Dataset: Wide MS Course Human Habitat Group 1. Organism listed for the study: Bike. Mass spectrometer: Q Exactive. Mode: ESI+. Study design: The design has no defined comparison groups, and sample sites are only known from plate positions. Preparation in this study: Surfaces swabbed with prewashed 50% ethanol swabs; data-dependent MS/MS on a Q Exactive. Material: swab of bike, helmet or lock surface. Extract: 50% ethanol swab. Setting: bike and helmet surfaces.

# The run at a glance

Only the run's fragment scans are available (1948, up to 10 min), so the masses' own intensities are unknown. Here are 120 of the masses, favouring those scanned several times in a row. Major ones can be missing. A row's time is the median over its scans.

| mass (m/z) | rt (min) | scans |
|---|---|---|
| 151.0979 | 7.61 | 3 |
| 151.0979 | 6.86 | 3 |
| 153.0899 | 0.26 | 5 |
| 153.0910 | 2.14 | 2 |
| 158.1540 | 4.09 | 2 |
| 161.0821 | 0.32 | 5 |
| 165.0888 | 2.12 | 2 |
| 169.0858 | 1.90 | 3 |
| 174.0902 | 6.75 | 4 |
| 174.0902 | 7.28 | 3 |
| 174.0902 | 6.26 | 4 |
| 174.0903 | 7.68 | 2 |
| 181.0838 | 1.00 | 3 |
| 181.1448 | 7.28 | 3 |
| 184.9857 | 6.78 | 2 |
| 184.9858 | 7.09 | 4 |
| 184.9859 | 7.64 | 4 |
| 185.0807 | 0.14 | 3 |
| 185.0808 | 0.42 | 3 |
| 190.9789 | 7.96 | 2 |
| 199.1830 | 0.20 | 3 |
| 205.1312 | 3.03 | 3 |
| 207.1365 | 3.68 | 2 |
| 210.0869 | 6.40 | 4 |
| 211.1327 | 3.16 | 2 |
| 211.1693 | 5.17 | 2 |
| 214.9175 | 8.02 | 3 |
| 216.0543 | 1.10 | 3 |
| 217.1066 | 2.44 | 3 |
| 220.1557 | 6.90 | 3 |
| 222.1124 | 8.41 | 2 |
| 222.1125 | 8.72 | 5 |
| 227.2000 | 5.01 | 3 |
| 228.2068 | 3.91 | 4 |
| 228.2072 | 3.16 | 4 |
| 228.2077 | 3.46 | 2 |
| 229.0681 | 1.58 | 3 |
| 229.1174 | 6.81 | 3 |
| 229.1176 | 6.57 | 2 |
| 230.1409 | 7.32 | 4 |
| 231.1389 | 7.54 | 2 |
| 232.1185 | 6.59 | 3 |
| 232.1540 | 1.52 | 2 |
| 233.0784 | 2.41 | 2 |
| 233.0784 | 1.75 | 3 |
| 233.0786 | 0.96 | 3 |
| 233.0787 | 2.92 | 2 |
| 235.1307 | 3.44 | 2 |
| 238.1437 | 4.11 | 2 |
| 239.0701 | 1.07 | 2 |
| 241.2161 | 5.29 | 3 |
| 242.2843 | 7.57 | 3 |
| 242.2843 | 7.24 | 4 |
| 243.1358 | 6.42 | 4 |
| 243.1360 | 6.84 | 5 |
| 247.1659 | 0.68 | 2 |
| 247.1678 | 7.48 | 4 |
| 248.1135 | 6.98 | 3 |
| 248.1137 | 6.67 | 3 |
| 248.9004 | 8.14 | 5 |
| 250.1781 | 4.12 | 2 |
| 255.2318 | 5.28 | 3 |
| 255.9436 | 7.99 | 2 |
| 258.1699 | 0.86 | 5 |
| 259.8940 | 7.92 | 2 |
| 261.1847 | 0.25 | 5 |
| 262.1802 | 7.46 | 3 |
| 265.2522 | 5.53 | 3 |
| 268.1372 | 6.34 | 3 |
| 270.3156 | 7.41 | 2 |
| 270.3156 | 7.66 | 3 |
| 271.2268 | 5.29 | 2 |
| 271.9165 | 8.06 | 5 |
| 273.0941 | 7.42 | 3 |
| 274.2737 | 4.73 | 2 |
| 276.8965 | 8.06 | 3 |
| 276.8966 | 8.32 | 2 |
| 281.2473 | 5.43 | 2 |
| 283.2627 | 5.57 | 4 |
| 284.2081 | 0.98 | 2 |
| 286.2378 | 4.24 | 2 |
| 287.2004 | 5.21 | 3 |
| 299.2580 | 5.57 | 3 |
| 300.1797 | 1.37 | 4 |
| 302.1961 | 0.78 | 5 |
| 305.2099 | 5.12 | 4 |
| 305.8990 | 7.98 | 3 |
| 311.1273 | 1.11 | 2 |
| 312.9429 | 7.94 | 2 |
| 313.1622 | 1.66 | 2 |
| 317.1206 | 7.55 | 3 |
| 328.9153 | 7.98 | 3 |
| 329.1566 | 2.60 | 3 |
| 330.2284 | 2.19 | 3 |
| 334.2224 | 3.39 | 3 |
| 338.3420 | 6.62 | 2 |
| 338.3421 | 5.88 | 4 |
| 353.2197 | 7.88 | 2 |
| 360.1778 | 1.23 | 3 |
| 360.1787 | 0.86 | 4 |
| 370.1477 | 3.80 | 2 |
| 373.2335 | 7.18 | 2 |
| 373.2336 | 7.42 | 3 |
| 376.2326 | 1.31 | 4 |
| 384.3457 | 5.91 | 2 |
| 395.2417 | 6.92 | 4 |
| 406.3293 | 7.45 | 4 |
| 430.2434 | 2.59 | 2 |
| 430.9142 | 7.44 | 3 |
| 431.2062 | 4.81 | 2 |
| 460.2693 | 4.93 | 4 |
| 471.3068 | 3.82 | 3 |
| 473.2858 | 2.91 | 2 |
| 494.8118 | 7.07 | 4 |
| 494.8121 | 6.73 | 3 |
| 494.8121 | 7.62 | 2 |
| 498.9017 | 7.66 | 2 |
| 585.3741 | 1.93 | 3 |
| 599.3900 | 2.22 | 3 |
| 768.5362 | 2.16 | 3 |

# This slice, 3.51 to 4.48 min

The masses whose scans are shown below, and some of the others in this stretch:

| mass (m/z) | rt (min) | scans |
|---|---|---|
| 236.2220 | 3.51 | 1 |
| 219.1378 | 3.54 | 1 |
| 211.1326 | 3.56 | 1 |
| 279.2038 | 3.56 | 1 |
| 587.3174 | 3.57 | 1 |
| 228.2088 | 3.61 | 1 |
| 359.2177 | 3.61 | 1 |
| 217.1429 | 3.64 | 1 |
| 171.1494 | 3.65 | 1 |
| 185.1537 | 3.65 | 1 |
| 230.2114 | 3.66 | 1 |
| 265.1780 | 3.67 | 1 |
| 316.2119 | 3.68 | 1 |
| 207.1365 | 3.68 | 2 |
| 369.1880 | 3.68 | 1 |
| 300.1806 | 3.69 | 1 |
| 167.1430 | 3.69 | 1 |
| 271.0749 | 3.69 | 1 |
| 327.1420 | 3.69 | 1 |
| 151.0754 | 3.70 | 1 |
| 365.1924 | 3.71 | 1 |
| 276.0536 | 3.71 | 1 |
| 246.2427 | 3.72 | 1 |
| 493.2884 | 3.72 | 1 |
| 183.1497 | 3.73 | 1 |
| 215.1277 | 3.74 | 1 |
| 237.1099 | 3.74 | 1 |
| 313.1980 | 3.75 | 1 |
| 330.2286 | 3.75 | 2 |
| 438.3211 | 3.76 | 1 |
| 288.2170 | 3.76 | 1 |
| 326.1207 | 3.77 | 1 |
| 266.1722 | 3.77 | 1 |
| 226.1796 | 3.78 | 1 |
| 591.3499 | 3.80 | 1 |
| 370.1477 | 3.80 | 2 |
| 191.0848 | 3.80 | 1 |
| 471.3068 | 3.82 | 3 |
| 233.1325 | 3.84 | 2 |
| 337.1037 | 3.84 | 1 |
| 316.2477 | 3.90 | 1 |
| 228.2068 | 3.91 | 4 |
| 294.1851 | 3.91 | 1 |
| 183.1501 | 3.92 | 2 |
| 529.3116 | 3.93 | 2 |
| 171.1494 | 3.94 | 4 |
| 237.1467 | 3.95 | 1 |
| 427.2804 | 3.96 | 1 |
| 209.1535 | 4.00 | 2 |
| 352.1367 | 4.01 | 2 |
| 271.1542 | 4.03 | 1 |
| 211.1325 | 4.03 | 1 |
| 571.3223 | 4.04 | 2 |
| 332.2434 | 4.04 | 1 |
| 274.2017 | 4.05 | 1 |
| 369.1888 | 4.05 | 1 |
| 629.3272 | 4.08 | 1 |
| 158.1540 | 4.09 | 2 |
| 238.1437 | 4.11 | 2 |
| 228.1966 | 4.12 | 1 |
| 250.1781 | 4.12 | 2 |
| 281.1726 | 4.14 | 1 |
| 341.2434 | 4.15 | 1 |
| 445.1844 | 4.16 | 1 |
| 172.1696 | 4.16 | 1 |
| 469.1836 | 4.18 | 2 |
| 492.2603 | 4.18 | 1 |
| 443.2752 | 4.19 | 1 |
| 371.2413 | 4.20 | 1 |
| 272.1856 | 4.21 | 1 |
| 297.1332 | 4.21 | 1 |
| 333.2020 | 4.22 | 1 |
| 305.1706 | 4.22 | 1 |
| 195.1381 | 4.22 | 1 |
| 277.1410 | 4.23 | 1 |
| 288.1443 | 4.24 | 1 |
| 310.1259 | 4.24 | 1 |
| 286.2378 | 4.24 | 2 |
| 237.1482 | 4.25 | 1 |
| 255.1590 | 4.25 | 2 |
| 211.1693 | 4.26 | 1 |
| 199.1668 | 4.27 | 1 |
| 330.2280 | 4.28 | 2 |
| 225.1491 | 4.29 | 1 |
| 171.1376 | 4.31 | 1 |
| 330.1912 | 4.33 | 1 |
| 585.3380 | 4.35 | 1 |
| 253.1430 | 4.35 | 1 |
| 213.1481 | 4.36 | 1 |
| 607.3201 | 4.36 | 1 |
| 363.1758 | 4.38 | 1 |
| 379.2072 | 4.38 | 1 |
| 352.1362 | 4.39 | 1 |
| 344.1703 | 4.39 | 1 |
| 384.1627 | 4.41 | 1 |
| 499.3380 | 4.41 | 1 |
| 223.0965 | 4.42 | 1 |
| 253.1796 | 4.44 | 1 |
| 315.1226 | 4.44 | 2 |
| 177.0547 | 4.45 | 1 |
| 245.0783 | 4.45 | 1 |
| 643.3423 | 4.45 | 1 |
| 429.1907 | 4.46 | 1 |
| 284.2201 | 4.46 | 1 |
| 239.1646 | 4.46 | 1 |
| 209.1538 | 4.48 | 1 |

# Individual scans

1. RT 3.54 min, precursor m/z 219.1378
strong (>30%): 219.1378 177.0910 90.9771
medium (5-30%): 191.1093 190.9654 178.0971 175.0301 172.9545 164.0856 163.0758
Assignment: Ion formula C14H19O2+; adduct and structure open. A better scan would help confirm this.

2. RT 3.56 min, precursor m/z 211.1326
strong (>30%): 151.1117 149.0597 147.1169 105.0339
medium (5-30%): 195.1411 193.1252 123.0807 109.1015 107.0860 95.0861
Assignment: Ion C12H19O3+, likely [M+H]+ of C12H18O3; structure open.
Fragment ions: 95.0861 = C7H11+ | 105.0339 = C7H5O+ | 107.0860 = C8H11+ | 109.1015 = C8H13+ | 123.0807 = C8H11O+ (C4H8O2 lost) | 147.1169 = C11H15+ (CH2O2 + H2O lost) | 149.0597 = C9H9O2+ | 151.1117 = C10H15O+ (C2H4O2 lost)

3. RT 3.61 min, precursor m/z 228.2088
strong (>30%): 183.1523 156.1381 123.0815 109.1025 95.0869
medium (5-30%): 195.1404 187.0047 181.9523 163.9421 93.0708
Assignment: Mass differences fit C2H7N to 183.1523. Formula: undetermined. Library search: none.

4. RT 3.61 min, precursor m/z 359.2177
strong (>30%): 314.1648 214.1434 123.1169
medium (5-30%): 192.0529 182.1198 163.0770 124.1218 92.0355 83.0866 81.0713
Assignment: Ion C17H31N2O6+, likely [M+NH4]+ of C17H27NO6; structure open.
Fragment ions: 83.0866 = C6H11+ | 123.1169 = C9H15+ | 192.0529 = C9H8N2O3+• | 214.1434 = C11H20NO3+

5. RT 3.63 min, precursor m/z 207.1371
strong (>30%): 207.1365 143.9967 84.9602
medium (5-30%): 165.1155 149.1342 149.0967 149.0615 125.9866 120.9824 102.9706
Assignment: Best ion formula, uncertain: C13H19O2+. The call may need more than this one scan. Much of the strong signal is not assigned to this ion.

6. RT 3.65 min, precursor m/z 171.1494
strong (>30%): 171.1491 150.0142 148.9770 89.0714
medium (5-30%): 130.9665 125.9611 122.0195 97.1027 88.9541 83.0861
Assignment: Ion C9H19N2O+, likely [M+H]+ of C9H18N2O; structure open.

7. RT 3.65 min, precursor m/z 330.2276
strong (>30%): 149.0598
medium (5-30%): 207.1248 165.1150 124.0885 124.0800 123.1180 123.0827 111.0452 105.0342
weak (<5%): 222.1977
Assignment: Ion C17H32NO5+, likely [M+NH4]+ of C17H28O5; structure open. A better scan would help confirm this.
Fragment ions: 105.0342 = C7H5O+ | 111.0452 = C6H7O2+ | 123.1180 = C9H15+ | 149.0598 = C9H9O2+ | 165.1150 = C10H15NO+•

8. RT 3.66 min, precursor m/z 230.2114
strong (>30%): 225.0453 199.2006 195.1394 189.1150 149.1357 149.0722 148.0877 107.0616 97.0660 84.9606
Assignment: Best ion formula, uncertain: C13H28NO2+.

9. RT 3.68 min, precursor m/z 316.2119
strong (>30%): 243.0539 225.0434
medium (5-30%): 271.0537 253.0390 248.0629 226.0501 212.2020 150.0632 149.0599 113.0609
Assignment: Best ion formula, uncertain: C16H30NO5+. Another ion of the same compound would help confirm this. Much of the strong signal is not assigned to this ion.

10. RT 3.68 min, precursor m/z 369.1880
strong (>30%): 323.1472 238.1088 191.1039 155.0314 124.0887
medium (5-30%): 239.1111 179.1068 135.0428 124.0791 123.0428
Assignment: Mass differences fit C2H6O to 323.1472. Formula: undetermined. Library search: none.

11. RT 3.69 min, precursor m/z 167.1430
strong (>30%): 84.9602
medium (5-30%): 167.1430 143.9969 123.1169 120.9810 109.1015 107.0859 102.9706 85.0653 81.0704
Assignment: Ion formula C11H19O+; adduct and structure open. Much of the strong signal is not assigned to this ion.

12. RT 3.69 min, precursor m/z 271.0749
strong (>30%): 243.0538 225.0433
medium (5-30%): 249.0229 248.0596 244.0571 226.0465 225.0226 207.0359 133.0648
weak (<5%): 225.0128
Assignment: Reads as siloxane background ion.

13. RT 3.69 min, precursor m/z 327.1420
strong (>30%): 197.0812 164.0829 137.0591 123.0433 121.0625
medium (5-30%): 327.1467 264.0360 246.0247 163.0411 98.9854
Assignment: Best ion formula, uncertain: C14H24NaO7+. The call may need more than this one scan.
Fragment ions: 121.0625 = C6H10NaO+ | 137.0591 = C8H9O2+ | 164.0829 = C10H12O2+• | 197.0812 = C10H13O4+

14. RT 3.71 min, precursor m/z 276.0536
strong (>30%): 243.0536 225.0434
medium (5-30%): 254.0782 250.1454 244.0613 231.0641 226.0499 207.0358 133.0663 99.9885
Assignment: Reads as siloxane background ion.

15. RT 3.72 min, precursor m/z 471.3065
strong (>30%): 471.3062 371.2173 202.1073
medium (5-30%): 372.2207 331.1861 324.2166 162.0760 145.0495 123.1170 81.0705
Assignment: Best ion formula, uncertain: C24H43N2O7+.
Fragment ions: 81.0705 = C6H9+ | 123.1170 = C9H15+ | 145.0495 = C6H9O4+ | 162.0760 = C6H12NO4+ | 202.1073 = C9H16NO4+ | 324.2166 = C18H30NO4+ | 331.1861 = C15H27N2O6+ | 371.2173 = C18H31N2O6+ | 471.3062 = C24H43N2O7+ (precursor)

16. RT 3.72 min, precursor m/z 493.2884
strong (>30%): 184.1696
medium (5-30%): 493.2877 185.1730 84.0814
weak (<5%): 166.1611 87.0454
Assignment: Best ion formula, uncertain: C24H42N2NaO7+. Another ion of the same compound would help confirm this.
Fragment ions: 84.0814 = C5H10N+ | 184.1696 = C11H22NO+ | 493.2877 = C24H42N2NaO7+ (precursor)

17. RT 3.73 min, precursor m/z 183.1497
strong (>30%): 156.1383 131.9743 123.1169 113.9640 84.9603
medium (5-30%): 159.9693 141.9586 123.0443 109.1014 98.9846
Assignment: Ion C10H19N2O+, likely [M+H]+ of C10H18N2O; structure open. Much of the strong signal is not assigned to this ion.

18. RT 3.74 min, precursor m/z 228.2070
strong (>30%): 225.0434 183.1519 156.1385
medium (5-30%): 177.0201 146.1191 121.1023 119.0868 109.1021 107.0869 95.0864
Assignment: Best ion formula, uncertain: C12H26N3O+. The call may need more than this one scan.

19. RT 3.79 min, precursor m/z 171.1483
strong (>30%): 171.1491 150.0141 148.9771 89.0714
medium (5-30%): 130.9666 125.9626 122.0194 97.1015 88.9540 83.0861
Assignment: Best ion formula, uncertain: C9H19N2O+.

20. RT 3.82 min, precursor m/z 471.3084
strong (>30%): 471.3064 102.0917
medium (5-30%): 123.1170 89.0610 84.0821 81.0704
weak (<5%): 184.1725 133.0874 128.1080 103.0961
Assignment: Best ion formula, uncertain: C24H43N2O7+.
Fragment ions: 81.0704 = C6H9+ | 102.0917 = C5H12NO+ | 123.1170 = C9H15+ | 471.3064 = C24H43N2O7+ (precursor)

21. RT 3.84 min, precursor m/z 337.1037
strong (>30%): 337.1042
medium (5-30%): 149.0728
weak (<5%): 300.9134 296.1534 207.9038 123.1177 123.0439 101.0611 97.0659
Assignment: Best ion formula, uncertain: C18H18NaO5+. Another ion of the same compound would help confirm this.

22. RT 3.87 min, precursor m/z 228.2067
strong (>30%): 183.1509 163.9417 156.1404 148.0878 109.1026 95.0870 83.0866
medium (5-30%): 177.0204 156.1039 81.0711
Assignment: Best ion formula, uncertain: C12H26N3O+. The call may need more than this one scan.

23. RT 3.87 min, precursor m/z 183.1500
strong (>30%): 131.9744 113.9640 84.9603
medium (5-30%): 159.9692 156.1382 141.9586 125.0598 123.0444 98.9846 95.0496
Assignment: Best ion formula, uncertain: C10H19N2O+. A better scan would help confirm this. Much of the strong signal is not assigned to this ion.

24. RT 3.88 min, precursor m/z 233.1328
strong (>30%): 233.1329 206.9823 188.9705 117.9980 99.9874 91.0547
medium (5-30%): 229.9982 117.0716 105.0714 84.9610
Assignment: Ion formula C18H17+; adduct and structure open. A better scan would help confirm this. Much of the strong signal is not assigned to this ion.

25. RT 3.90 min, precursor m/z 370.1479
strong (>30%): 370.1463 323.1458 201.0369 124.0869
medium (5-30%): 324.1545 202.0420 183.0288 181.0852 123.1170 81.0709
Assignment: Low-mass fragments fit 124.0869 C6H10N3+, 123.1170 C9H15+. Formula: undetermined. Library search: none.

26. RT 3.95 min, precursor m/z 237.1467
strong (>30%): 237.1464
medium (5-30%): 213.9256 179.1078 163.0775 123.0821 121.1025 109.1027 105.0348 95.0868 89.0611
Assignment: Best ion formula, uncertain: C12H22NaO3+. A better scan would help confirm this.

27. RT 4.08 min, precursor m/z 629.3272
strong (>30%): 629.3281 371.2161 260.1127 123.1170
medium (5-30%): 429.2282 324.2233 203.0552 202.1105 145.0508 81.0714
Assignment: Best ion formula, uncertain: C30H49N2O12+.
Fragment ions: 123.1170 = C9H15+ | 145.0508 = C6H9O4+ | 202.1105 = C12H14N2O+• | 203.0552 = C8H11O6+ | 260.1127 = C11H18NO6+ | 629.3281 = C30H49N2O12+ (precursor)

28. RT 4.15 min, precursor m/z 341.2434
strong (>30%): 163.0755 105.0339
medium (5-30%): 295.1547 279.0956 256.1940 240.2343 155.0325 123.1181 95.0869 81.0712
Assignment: Formula candidates: C18H33N2O4+ 0.29. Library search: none.

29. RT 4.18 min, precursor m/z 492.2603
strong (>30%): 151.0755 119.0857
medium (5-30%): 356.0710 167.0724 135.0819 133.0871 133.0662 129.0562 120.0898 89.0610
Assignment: Low-mass fragments fit 119.0857 C9H11+. Formula: undetermined. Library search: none.

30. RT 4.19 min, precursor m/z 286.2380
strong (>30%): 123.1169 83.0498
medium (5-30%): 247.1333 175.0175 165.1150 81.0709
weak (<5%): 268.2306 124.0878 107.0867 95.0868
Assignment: Best ion formula, uncertain: C16H32NO3+.
Fragment ions: 81.0709 = C6H9+ | 83.0498 = C5H7O+ | 107.0867 = C8H11+ | 123.1169 = C9H15+

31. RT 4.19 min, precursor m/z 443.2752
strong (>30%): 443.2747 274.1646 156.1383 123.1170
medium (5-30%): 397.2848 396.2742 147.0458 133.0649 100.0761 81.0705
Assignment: Low-mass fragments fit 123.1170 C9H15+, 100.0761 C5H10NO+, 81.0705 C6H9+. Formula candidates: C22H39N2O7+ 0.50. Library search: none.

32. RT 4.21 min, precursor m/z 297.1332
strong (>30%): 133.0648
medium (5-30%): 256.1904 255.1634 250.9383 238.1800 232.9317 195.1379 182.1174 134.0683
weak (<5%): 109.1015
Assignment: Ion C15H21O6+, likely [M+H]+ of C15H20O6; structure open.
Fragment ions: 109.1015 = C8H13+ | 133.0648 = C9H9O+ | 195.1379 = C12H19O2+

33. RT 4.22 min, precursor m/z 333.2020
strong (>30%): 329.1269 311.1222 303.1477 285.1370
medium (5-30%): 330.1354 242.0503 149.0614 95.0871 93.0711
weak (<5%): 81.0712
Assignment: Best ion formula, uncertain: C18H30NaO4+. Another ion of the same compound would help confirm this. Much of the strong signal is not assigned to this ion.

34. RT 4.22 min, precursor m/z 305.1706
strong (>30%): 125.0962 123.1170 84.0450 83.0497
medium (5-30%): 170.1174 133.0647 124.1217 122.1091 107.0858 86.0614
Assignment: Low-mass fragments fit 125.0962 C8H13O+, 123.1170 C9H15+, 107.0858 C8H11+, 84.0450 C4H6NO+, 83.0497 C5H7O+. Formula candidates: C13H25N2O6+ 0.48. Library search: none.

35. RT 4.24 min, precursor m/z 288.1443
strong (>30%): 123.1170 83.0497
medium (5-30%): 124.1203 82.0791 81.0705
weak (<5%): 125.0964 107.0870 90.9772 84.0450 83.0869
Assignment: Best ion formula, uncertain: C13H22NO6+.
Fragment ions: 81.0705 = C6H9+ | 83.0497 = C5H7O+ | 84.0450 = C4H6NO+ | 123.1170 = C9H15+ | 125.0964 = C8H13O+

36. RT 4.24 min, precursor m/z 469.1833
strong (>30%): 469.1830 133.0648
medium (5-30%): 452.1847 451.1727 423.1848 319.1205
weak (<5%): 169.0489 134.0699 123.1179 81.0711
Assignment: Best ion formula, uncertain: C24H30NaO8+. The call may need more than this one scan.
Fragment ions: 81.0711 = C6H9+ | 123.1179 = C9H15+ | 133.0648 = C9H9O+ | 451.1727 = C24H28NaO7+ (H2O lost) | 469.1830 = C24H30NaO8+ (precursor)

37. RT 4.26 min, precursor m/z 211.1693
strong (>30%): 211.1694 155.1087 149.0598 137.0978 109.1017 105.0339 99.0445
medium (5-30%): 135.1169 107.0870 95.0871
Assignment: Ion formula C13H23O2+; adduct and structure open. Another ion of the same compound would help confirm this. Much of the strong signal is not assigned to this ion.

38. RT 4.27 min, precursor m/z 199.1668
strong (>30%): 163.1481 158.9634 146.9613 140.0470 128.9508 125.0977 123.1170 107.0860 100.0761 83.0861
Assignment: Low-mass fragments fit 123.1170 C9H15+. Formula: undetermined. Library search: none.

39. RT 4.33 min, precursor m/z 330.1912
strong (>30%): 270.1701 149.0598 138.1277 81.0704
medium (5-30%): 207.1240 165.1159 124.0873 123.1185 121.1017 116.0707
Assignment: Mass differences fit C2H4O2 to 270.1701. Low-mass fragments fit 138.1277 C9H16N+, 124.0873 C6H10N3+, 121.1017 C9H13+, 116.0707 C5H10NO2+, 81.0704 C6H9+. Formula: undetermined. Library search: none.

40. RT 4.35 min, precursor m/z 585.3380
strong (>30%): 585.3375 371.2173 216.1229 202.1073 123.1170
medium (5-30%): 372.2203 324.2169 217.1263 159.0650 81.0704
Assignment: Best ion formula, uncertain: C29H49N2O10+.
Fragment ions: 81.0704 = C6H9+ | 123.1170 = C9H15+ | 159.0650 = C7H11O4+ | 202.1073 = C9H16NO4+ | 216.1229 = C10H18NO4+ | 324.2169 = C18H30NO4+ | 371.2173 = C18H31N2O6+ | 585.3375 = C29H49N2O10+ (precursor)

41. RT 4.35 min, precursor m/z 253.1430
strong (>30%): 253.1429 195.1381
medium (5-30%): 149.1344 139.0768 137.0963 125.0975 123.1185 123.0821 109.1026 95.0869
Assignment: Low-mass fragments fit 137.0963 C9H13O+. Formula: undetermined. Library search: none.

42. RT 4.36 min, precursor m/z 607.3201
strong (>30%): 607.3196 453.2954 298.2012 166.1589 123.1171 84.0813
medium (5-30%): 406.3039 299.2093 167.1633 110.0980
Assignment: Low-mass fragments fit 166.1589 C11H20N+, 123.1171 C9H15+, 84.0813 C5H10N+. Formula: undetermined. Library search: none.

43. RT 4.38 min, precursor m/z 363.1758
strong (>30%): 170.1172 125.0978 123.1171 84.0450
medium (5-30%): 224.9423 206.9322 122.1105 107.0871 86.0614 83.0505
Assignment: Low-mass fragments fit 123.1171 C9H15+, 84.0450 C4H6NO+. Formula: undetermined. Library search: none.

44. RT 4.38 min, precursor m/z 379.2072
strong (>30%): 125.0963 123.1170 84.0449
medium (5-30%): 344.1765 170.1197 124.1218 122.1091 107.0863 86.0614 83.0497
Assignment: Best ion formula, uncertain: C16H31N2O8+. Another ion of the same compound would help confirm this.
Fragment ions: 83.0497 = C5H7O+ | 84.0449 = C4H6NO+ | 107.0863 = C8H11+ | 123.1170 = C9H15+ | 125.0963 = C8H13O+

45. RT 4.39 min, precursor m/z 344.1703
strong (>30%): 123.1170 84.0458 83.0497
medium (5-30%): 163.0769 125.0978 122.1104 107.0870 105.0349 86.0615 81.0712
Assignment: Low-mass fragments fit 123.1170 C9H15+, 83.0497 C5H7O+. Formula: undetermined. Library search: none.

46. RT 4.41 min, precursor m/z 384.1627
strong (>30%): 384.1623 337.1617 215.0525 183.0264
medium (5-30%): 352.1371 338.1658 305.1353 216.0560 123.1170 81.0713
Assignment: Ion C16H27NNaO8+, likely [M+Na]+ of C16H27NO8; structure open.
Fragment ions: 123.1170 = C9H15+ | 183.0264 = C6H8NaO5+ | 215.0525 = C7H12NaO6+ | 352.1371 = C15H23NNaO7+ (CH4O lost) | 384.1623 = C16H27NNaO8+ (precursor)

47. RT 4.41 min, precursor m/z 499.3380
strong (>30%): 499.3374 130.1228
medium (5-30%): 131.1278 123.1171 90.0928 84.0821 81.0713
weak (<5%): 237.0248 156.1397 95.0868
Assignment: Low-mass fragments fit 130.1228 C7H16NO+, 123.1171 C9H15+. Formula candidates: C26H47N2O7+ 0.16. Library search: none.

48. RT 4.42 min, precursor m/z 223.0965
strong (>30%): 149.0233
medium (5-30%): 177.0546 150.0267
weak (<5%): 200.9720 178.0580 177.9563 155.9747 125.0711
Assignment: Best structure, with high confidence: Diethyl phthalate, CCOC(=O)c1ccccc1C(=O)OCC (C12H14O4, [M+H]+). Class: Benzene and substituted derivatives.
Chance of each structure for C12H14O4 [M+H]+: Diethyl phthalate, CCOC(=O)c1ccccc1C(=O)OCC, p=0.92 | something else, p=0.08
Fragment ions: 149.0233 = C8H5O3+ (C4H10O lost) | 177.0546 = C10H9O3+ (C2H6O lost)

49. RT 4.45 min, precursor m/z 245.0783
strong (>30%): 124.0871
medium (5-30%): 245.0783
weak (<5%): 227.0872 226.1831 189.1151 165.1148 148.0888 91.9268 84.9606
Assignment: Elutes with scan 48, and the two masses fit one molecule, C12H14O4, as [M+H]+ there and [M+Na]+ here. The ion is then C12H14NaO4+.

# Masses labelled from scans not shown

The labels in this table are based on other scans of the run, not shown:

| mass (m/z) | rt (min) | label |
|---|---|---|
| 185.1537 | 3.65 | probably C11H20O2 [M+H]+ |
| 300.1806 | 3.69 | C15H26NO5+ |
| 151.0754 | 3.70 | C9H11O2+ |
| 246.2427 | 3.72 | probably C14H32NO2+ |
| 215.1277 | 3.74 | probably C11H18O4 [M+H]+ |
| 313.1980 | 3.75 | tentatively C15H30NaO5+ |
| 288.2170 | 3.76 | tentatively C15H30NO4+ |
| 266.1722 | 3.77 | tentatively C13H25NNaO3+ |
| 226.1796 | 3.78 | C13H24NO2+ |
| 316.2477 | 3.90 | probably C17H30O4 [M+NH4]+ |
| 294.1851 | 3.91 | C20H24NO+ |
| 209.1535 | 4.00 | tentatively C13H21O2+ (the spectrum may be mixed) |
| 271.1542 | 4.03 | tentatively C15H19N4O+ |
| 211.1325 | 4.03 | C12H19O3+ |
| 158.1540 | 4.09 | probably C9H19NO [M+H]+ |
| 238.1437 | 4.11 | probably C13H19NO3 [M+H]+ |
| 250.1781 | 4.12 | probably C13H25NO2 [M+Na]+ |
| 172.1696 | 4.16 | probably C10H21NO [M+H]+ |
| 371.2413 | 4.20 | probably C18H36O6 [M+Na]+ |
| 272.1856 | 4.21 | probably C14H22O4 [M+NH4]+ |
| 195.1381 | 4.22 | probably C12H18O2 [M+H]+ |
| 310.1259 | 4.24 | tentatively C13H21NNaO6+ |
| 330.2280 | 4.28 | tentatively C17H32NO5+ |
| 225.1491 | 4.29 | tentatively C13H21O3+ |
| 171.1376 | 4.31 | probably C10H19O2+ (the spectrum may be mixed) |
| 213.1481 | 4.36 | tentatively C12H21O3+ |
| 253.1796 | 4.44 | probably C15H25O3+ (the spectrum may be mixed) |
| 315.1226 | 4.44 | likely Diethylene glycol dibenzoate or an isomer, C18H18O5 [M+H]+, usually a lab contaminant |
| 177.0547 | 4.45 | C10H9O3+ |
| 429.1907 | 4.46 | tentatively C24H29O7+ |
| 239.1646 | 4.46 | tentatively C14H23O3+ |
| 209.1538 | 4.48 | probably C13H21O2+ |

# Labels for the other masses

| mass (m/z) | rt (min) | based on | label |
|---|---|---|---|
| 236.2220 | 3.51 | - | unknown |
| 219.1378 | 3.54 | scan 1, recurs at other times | probably C14H19O2+ (perhaps background, or a peak's tail) |
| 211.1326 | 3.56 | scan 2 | probably C12H18O3 [M+H]+ |
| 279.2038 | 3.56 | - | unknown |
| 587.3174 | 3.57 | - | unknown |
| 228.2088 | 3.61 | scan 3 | unknown |
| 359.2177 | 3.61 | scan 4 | probably C17H27NO6 [M+NH4]+ |
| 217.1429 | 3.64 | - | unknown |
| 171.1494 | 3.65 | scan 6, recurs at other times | probably C9H18N2O [M+H]+ (perhaps background, or a peak's tail) |
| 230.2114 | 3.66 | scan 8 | tentatively C13H28NO2+ |
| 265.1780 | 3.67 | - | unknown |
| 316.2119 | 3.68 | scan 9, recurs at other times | tentatively C16H30NO5+ (the spectrum may be mixed) (perhaps background, or a peak's tail) |
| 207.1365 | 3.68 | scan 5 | tentatively C13H19O2+ (the spectrum may be mixed) |
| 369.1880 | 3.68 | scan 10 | unknown |
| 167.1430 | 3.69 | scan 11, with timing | probably [M+H-H2O]+ of the molecule that gives 185.1537 (C11H20O2) |
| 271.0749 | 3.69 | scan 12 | probably a siloxane background ion |
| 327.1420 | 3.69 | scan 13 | tentatively C14H24NaO7+ |
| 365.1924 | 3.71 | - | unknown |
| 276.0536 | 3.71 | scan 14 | probably a siloxane background ion |
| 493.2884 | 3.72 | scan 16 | tentatively C24H42N2NaO7+ |
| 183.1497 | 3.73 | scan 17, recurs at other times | probably C10H18N2O [M+H]+ (the spectrum may be mixed) (perhaps background, or a peak's tail) |
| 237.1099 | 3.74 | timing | probably [M+Na]+ of the molecule that gives 215.1277 (C11H18O4) |
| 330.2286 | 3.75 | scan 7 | probably C17H28O5 [M+NH4]+ |
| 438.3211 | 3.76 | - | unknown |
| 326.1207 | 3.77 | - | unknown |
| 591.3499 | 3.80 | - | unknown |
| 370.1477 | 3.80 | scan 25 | unknown |
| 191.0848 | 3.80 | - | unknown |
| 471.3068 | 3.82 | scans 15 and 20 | tentatively C24H43N2O7+ |
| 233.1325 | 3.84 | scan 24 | probably C18H17+ (the spectrum may be mixed) |
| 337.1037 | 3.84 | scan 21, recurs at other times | tentatively C18H18NaO5+ (perhaps background, or a peak's tail) |
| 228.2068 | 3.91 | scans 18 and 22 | tentatively C12H26N3O+ |
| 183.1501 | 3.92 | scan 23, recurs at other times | tentatively C10H19N2O+ (the spectrum may be mixed) (perhaps background, or a peak's tail) |
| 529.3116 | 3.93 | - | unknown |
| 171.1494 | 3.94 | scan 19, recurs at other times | tentatively C9H19N2O+ (perhaps background, or a peak's tail) |
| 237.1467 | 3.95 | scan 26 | tentatively C12H22NaO3+ |
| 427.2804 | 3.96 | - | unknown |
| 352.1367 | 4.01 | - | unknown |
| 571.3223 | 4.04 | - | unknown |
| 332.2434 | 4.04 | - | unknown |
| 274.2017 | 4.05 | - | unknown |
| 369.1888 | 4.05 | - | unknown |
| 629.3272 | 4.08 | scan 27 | tentatively C30H49N2O12+ |
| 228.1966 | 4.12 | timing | probably [M+H]+ of the molecule that gives 250.1781 (C13H25NO2) |
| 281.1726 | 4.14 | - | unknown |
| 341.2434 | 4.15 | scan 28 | unknown |
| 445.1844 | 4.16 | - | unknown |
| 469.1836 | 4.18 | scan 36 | tentatively C24H30NaO8+ |
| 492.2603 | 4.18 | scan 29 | unknown |
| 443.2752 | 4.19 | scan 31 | unknown |
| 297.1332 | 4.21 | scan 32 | probably C15H20O6 [M+H]+ |
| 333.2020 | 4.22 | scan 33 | tentatively C18H30NaO4+ (the spectrum may be mixed) |
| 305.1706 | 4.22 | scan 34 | unknown |
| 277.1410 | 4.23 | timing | probably [M+Na]+ of the molecule that gives 272.1856 (C14H22O4) |
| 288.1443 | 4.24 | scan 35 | tentatively C13H22NO6+ |
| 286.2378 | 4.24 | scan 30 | tentatively C16H32NO3+ |
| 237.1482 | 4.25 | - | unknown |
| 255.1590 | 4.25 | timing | probably [M+H]+ of the molecule that gives 272.1856 (C14H22O4) |
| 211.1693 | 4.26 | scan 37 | probably C13H23O2+ (the spectrum may be mixed) |
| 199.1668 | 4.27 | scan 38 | unknown |
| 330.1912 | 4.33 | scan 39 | unknown |
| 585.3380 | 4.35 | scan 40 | tentatively C29H49N2O10+ |
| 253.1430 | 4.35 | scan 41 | unknown |
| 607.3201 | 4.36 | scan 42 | unknown |
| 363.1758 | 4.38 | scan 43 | unknown |
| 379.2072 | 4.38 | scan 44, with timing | probably [M+NH4]+ of the molecule that gives 384.1627 (C16H27NO8) |
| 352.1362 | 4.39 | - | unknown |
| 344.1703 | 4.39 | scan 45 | unknown |
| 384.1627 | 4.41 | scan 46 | probably C16H27NO8 [M+Na]+ |
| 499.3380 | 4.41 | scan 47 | unknown |
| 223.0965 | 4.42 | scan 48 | Diethyl phthalate, C12H14O4 [M+H]+, usually a lab contaminant |
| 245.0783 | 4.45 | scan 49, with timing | probably [M+Na]+ of the molecule that gives 223.0965 (Diethyl phthalate), usually a lab contaminant |
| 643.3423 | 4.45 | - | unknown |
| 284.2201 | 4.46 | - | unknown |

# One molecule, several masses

- At 3.65 min, 2 masses probably come from one molecule, C11H20O2: 185.1537 [M+H]+ and 167.1430 [M+H-H2O]+.
- At 3.74 min, 2 masses probably come from one molecule, C11H18O4: 215.1277 [M+H]+ and 237.1099 [M+Na]+.
- At 4.12 min, 2 masses probably come from one molecule, C13H25NO2: 250.1781 [M+Na]+ and 228.1966 [M+H]+.
- At 4.21 min, 3 masses probably come from one molecule, C14H22O4: 272.1856 [M+NH4]+, 255.1590 [M+H]+ and 277.1410 [M+Na]+.
- At 4.41 min, 2 masses probably come from one molecule, C16H27NO8: 384.1627 [M+Na]+ and 379.2072 [M+NH4]+.
- At 4.42 min, 2 masses probably come from one molecule, Diethyl phthalate (C12H14O4), usually a lab contaminant: 223.0965 [M+H]+ and 245.0783 [M+Na]+.